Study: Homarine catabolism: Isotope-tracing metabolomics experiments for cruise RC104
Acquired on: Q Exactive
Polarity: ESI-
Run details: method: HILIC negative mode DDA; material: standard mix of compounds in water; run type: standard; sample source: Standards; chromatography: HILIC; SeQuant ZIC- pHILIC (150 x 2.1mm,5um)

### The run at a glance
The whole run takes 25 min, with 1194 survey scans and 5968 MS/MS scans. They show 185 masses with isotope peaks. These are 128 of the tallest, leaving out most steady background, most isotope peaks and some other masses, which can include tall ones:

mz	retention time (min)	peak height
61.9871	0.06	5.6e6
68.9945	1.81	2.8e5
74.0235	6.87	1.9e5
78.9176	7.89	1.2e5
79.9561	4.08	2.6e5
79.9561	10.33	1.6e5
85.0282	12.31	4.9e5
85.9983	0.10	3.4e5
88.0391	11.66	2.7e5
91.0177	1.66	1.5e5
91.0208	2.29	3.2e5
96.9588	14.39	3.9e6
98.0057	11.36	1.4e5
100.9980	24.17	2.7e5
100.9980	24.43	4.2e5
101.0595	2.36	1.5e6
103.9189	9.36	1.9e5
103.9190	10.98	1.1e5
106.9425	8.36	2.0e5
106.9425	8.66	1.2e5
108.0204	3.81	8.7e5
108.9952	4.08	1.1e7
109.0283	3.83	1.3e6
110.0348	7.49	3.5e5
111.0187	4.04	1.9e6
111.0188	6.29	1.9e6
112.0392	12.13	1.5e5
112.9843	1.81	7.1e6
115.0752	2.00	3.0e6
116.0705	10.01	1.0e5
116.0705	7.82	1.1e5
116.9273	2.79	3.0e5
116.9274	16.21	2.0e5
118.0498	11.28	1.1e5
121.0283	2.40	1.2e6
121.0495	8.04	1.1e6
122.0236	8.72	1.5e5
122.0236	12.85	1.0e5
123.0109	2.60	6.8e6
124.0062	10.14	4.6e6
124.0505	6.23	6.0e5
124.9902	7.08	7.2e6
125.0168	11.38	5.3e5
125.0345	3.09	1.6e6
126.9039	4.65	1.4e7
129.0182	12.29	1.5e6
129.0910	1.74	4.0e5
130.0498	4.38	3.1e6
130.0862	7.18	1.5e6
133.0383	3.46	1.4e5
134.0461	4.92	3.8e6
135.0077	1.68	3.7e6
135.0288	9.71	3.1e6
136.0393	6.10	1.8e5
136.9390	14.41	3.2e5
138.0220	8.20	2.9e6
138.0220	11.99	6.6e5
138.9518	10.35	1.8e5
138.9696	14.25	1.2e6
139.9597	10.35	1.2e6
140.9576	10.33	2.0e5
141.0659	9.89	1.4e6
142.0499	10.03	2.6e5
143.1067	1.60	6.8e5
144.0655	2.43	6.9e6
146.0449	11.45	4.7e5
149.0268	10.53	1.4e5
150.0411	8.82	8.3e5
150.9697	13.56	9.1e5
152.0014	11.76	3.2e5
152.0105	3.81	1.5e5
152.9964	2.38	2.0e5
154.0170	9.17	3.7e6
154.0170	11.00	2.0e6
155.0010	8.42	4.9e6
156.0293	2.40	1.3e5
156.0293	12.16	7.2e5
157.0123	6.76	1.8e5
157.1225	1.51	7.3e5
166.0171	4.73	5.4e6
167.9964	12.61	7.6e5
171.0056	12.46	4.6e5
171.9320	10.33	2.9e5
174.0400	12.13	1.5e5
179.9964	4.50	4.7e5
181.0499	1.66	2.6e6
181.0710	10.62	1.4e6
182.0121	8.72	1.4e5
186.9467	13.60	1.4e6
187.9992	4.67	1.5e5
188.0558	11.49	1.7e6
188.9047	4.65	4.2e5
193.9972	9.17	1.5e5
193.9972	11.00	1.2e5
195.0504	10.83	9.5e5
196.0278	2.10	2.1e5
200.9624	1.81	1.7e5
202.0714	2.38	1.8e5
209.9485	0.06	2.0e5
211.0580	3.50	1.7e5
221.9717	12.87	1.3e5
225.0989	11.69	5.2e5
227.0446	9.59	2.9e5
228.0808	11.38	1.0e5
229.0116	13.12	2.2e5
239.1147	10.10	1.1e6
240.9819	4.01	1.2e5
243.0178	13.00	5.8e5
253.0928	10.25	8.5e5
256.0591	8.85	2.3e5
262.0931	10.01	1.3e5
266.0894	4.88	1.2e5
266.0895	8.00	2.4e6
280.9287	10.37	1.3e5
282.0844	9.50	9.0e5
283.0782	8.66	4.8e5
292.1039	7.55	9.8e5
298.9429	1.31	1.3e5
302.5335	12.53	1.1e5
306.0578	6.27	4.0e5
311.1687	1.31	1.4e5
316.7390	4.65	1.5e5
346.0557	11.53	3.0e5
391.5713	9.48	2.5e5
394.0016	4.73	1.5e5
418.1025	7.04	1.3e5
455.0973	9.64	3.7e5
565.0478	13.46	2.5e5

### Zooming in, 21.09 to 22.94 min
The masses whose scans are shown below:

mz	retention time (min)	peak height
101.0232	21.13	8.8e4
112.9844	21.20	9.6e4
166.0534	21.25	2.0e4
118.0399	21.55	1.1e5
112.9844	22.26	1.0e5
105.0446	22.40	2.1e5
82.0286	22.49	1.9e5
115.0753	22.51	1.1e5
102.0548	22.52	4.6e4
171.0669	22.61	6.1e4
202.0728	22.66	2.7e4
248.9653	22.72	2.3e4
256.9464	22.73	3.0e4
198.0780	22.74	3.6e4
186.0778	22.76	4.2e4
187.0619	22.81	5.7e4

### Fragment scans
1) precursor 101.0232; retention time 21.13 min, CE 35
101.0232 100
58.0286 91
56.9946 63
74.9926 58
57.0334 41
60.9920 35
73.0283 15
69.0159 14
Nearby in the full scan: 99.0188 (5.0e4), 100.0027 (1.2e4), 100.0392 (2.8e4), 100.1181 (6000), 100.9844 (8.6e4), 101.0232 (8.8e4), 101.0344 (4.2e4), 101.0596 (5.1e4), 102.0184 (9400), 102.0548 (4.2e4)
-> Tentative composition C4H5O3-. The spectrum may be mixed.

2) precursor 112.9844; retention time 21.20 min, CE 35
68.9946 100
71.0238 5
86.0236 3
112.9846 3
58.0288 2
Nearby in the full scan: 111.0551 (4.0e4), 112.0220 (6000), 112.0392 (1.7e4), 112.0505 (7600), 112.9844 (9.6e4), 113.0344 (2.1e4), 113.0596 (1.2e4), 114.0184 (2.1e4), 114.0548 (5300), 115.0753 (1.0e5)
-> Mass differences fit CO2 to 68.9946.

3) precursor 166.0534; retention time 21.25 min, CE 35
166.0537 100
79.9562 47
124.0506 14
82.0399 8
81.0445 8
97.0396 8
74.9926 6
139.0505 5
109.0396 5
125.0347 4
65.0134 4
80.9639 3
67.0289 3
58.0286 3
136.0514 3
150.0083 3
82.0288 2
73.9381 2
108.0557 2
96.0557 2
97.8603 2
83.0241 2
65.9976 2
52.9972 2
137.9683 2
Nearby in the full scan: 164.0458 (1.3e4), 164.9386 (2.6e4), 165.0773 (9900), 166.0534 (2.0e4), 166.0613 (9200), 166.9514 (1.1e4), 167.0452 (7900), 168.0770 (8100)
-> Unassigned.

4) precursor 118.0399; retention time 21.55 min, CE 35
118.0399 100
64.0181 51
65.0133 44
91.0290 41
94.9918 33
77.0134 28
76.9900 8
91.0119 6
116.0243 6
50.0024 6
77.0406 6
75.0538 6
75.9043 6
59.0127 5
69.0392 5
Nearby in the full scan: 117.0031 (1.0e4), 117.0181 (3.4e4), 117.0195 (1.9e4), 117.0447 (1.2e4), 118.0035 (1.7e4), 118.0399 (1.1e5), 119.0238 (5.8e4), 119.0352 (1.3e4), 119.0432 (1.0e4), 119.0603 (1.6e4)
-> Mass differences fit HCN to 91.0290. By mass alone: 91.0290 C5H3N2-, 64.0181 C4H2N-.

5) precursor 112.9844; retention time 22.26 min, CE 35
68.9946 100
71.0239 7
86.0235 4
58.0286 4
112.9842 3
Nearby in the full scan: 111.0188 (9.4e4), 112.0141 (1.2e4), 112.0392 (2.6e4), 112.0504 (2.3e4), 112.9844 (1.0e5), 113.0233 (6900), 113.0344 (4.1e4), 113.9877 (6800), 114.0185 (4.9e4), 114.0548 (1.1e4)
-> Mass differences fit CO2 to 68.9946.

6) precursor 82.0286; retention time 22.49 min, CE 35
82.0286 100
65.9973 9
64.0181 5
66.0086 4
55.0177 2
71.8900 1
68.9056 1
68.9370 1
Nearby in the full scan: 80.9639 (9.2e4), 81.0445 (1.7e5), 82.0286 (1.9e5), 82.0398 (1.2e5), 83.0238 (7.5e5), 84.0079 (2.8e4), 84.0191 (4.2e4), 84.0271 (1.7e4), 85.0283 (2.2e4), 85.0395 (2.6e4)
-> Mass differences fit H2O to 64.0181, HCN to 55.0177. By mass alone: 64.0181 C4H2N-.

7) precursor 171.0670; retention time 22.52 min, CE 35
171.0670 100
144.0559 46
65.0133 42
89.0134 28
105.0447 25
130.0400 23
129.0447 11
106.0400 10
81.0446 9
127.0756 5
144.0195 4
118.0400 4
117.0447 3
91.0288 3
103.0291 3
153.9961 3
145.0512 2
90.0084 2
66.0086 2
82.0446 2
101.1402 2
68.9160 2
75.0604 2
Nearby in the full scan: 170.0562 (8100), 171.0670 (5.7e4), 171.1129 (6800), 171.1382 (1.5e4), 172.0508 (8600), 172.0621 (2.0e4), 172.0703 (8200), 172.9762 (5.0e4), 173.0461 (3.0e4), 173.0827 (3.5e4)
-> Tentative composition C9H7N4-. This spectrum alone may not be enough to confirm it. Confidence 0.68.
Candidates for C9H8N4 [M-H]-, with the chance of each:
  2-(2-phenylhydrazinyl)propanedinitrile, N#CC(C#N)NNc1ccccc1, p=0.13
  CC(CC(C#N)C#N)C(C#N)C#N (in silico), p=0.04
  2-ethylpropane-1,1,3,3-tetracarbonitrile, CCC(C(C#N)C#N)C(C#N)C#N, p=0.04
  none of these, p=0.79
Assigned peaks:
  171.0670 precursor
  145.0512 C7H5N4- (C2H2 lost)
  144.0559 C8H6N3- (HCN lost)
  130.0400 C7H4N3- (C2H3N lost)
  129.0447 C8H5N2- (CH2N2 lost)
  118.0400 C6H4N3- (C3H3N lost)
  117.0447 C7H5N2- (C2H2N2 lost)
  106.0400 C5H4N3- (C4H3N lost)
  105.0447 C6H5N2- (C3H2N2 lost)
  91.0288 C5H3N2- (C4H4N2 lost)
  90.0084 C4N3- (C5H7N lost)
  65.0133 C3HN2- (C6H6N2 lost)

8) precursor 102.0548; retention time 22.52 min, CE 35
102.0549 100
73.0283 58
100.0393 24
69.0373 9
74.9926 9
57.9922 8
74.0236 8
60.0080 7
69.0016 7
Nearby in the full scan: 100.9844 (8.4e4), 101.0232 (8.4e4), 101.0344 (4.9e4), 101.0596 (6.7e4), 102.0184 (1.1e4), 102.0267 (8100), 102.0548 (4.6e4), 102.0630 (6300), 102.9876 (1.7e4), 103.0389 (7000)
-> Likely formula C4H9NO2 ([M-H]-, ion C4H8NO2-). Confidence 0.79.
Assigned peaks:
  102.0549 precursor
  74.0236 C2H4NO2- (C2H4 lost)
  73.0283 C3H5O2- (CH3N lost)
  60.0080 CH2NO2- (C3H6 lost)
  57.9922 CNO2- (C3H8 lost)

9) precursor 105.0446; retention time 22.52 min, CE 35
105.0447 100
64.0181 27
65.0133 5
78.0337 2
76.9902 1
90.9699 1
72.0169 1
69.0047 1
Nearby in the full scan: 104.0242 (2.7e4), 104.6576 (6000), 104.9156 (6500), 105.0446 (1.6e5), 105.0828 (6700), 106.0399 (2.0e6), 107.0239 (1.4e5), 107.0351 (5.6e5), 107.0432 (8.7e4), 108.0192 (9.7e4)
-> By mass alone: 78.0337 C5H4N-, 64.0181 C4H2N-.

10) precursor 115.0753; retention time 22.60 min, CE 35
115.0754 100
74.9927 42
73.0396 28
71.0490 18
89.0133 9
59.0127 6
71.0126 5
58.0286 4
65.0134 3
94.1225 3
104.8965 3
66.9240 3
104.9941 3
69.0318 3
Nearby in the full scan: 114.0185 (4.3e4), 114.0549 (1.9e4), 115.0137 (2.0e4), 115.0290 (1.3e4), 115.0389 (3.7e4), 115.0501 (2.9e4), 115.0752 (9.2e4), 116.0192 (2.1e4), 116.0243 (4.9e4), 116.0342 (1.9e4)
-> By mass alone: 73.0396 C2H5N2O-, 71.0490 C4H7O-, 71.0126 C3H3O2-, 59.0127 C2H3O2-. The spectrum may be mixed.

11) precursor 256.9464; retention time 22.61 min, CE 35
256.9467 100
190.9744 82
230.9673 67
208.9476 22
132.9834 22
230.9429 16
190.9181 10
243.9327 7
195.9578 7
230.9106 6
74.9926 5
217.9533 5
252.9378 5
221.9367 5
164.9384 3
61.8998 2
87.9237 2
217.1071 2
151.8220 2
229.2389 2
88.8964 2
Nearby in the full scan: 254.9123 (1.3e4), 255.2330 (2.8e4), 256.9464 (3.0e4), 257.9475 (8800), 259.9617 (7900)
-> Reads as inorganic or metal-containing ion. Confidence 0.80.

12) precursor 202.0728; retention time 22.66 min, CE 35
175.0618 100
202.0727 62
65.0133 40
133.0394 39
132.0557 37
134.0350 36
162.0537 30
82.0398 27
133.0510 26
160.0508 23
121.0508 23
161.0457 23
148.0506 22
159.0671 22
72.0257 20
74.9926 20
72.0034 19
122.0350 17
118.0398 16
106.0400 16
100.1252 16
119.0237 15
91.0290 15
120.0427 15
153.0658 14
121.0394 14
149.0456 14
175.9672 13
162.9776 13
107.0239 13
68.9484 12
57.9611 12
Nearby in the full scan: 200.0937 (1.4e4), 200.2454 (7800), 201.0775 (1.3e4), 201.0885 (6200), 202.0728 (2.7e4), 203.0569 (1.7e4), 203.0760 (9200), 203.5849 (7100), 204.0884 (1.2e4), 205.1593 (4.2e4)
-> By mass alone: 153.0658 C7H9N2O2-, 149.0456 C6H5N4O-, 132.0557 C7H6N3-, 122.0350 C5H4N3O-, 121.0508 C5H5N4-, 118.0398 C6H4N3-, 106.0400 C5H4N3-, 91.0290 C5H3N2-, 82.0398 C3H4N3-.

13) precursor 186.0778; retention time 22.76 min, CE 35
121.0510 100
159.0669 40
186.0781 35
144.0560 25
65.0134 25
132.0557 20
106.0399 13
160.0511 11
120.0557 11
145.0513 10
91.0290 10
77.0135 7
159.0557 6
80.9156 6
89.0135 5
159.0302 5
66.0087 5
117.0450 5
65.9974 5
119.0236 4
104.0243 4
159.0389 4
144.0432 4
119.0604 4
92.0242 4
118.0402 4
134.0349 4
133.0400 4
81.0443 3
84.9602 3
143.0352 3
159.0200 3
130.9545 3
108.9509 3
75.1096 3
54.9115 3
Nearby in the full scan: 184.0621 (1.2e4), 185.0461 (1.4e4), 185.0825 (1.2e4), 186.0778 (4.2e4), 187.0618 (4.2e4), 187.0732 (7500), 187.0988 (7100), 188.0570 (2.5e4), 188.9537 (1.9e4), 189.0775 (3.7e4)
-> Likely formula C9H9N5 ([M-H]-, ion C9H8N5-). A better scan would help confirm this. Confidence 0.88.
Assigned peaks:
  186.0781 precursor
  145.0513 C7H5N4- (C2H3N lost)
  144.0560 C8H6N3- (CH2N2 lost)
  132.0557 C7H6N3- (C2H2N2 lost)
  121.0510 C5H5N4- (C4H3N lost)
  120.0557 C6H6N3- (C3H2N2 lost)
  117.0450 C7H5N2- (C2H3N3 lost)
  106.0399 C5H4N3- (C4H4N2 lost)
  91.0290 C5H3N2- (C4H5N3 lost)
  77.0135 C4HN2- (C5H7N3 lost)
  65.0134 C3HN2- (C6H7N3 lost)

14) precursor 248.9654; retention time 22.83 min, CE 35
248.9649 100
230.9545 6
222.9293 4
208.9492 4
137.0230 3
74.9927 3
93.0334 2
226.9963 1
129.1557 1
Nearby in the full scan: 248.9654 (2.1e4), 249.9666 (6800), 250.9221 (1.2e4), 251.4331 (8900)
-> Reads as inorganic or metal-containing ion. Confidence 0.80.

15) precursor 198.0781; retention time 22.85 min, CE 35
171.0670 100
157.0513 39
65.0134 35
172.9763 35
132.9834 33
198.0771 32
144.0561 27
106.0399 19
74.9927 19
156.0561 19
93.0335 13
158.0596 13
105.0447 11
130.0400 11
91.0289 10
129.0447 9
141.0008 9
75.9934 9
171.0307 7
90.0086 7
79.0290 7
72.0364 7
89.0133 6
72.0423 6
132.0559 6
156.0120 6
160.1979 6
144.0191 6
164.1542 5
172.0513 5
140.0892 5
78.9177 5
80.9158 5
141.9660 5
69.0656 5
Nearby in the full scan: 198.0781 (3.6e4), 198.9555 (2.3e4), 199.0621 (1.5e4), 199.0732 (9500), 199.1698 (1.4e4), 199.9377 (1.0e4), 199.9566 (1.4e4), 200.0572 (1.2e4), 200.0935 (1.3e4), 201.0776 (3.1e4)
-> By mass alone: 130.0400 C7H4N3-, 129.0447 C8H5N2-, 106.0399 C5H4N3-, 105.0447 C6H5N2-, 91.0289 C5H3N2-, 79.0290 C4H3N2-.

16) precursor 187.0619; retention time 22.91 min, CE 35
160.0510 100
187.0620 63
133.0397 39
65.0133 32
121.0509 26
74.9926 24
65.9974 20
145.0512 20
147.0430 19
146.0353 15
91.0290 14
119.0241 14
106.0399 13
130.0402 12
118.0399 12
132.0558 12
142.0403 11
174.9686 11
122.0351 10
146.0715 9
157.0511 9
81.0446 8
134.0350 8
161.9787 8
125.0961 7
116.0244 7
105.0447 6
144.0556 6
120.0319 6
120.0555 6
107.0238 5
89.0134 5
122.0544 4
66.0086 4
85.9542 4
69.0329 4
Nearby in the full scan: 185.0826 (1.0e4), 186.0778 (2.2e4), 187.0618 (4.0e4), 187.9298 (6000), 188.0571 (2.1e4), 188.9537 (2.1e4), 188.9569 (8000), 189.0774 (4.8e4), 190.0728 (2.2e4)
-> By mass alone: 144.0556 C8H6N3-, 121.0509 C5H5N4-, 120.0555 C6H6N3-, 118.0399 C6H4N3-, 106.0399 C5H4N3-, 105.0447 C6H5N2-, 91.0290 C5H3N2-, 81.0446 C4H5N2-.

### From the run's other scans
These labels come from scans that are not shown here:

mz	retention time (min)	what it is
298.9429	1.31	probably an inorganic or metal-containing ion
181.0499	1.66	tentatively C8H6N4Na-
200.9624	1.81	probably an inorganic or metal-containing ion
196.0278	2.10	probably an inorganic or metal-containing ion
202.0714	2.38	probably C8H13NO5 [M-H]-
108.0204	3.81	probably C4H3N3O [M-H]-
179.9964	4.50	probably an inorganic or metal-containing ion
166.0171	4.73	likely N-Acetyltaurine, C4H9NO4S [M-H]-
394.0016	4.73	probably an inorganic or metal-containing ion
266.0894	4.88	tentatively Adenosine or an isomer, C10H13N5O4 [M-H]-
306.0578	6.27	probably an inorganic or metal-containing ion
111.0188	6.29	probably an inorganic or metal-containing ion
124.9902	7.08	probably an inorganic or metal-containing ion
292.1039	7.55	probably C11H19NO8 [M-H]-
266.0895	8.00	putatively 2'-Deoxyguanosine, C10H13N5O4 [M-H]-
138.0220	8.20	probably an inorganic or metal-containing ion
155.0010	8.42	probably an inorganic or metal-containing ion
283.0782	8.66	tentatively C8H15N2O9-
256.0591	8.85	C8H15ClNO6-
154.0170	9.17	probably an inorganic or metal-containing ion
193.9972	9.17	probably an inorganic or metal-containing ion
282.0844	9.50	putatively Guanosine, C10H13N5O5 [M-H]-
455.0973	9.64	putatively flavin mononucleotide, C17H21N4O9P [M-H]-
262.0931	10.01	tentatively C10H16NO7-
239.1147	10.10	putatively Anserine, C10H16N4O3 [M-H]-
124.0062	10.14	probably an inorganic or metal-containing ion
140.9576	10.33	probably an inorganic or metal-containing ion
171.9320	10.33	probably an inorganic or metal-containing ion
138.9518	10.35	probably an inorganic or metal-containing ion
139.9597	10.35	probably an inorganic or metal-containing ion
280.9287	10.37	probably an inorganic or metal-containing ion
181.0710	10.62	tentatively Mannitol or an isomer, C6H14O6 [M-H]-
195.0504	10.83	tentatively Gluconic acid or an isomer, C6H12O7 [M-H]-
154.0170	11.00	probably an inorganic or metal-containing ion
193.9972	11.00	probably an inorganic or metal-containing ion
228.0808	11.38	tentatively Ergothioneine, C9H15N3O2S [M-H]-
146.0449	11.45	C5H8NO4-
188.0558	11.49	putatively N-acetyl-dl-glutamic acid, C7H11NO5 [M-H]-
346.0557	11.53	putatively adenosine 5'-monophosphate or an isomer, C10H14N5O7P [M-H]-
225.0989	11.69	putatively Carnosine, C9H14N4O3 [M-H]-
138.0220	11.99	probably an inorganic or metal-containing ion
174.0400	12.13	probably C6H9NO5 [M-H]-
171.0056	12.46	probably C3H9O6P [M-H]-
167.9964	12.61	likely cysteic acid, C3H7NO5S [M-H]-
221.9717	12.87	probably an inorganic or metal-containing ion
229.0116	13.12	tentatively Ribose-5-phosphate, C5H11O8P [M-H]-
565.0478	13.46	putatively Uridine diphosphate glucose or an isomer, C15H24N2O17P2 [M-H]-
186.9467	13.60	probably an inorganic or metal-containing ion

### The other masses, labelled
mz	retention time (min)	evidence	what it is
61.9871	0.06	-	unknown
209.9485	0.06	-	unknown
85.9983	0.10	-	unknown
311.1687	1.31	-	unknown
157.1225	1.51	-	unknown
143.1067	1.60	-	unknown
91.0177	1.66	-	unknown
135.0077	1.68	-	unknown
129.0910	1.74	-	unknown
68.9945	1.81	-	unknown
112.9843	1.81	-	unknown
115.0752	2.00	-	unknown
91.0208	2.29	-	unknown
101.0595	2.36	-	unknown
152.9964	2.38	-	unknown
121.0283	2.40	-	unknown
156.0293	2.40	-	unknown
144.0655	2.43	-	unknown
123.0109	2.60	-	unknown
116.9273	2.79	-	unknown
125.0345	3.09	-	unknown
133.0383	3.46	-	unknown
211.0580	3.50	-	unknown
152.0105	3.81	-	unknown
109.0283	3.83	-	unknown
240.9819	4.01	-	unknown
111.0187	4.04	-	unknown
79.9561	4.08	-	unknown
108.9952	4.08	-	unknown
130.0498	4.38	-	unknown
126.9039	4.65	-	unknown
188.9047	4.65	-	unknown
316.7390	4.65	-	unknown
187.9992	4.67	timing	probably [M+Na-2H]- of the molecule that gives 166.0171 (likely N-Acetyltaurine)
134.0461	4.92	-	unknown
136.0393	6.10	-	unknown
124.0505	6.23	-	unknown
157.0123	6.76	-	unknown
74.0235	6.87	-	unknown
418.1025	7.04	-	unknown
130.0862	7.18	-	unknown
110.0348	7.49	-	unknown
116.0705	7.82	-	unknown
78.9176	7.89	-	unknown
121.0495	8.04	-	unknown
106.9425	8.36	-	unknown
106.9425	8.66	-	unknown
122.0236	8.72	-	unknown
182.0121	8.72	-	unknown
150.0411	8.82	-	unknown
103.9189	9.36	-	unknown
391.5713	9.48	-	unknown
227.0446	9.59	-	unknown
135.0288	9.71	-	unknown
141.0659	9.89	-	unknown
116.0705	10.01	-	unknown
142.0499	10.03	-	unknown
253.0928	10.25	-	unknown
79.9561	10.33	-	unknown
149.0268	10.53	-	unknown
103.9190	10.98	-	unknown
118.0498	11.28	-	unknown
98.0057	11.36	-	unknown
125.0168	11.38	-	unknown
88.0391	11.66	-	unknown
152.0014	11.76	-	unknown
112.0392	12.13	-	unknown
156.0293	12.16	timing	probably [M-H-H2O]- of the molecule that gives 174.0400 (C6H9NO5)
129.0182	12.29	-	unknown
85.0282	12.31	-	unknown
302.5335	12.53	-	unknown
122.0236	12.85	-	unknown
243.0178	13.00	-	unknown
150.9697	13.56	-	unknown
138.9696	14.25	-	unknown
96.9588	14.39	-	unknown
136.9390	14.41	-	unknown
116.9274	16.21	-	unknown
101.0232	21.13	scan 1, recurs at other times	tentatively C4H5O3- (the spectrum may be mixed) (perhaps background, or a peak's tail)
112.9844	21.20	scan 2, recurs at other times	unknown (perhaps background, or a peak's tail)
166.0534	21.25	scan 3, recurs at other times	unknown (perhaps background, or a peak's tail)
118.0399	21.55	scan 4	unknown
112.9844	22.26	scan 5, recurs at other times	unknown (perhaps background, or a peak's tail)
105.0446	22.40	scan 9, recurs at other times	unknown (perhaps background, or a peak's tail)
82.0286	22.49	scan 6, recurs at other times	unknown (perhaps background, or a peak's tail)
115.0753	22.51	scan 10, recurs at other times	unknown (perhaps background, or a peak's tail)
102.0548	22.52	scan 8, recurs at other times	probably C4H9NO2 [M-H]- (perhaps background, or a peak's tail)
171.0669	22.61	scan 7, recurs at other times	tentatively C9H7N4- (perhaps background, or a peak's tail)
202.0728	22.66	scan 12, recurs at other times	unknown (perhaps background, or a peak's tail)
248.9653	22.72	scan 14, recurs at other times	probably an inorganic or metal-containing ion (perhaps background, or a peak's tail)
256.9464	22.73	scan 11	probably an inorganic or metal-containing ion
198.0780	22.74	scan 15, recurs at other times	unknown (perhaps background, or a peak's tail)
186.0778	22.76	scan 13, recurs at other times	probably C9H9N5 [M-H]- (perhaps background, or a peak's tail)
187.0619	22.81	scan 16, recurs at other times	unknown (perhaps background, or a peak's tail)
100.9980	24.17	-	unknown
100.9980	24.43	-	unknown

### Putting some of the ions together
- At 4.73 min, 2 masses probably come from one molecule, likely N-Acetyltaurine (C4H9NO4S): 166.0171 [M-H]- and 187.9992 [M+Na-2H]-.
- At 12.13 min, 2 masses probably come from one molecule, C6H9NO5: 174.0400 [M-H]- and 156.0293 [M-H-H2O]-.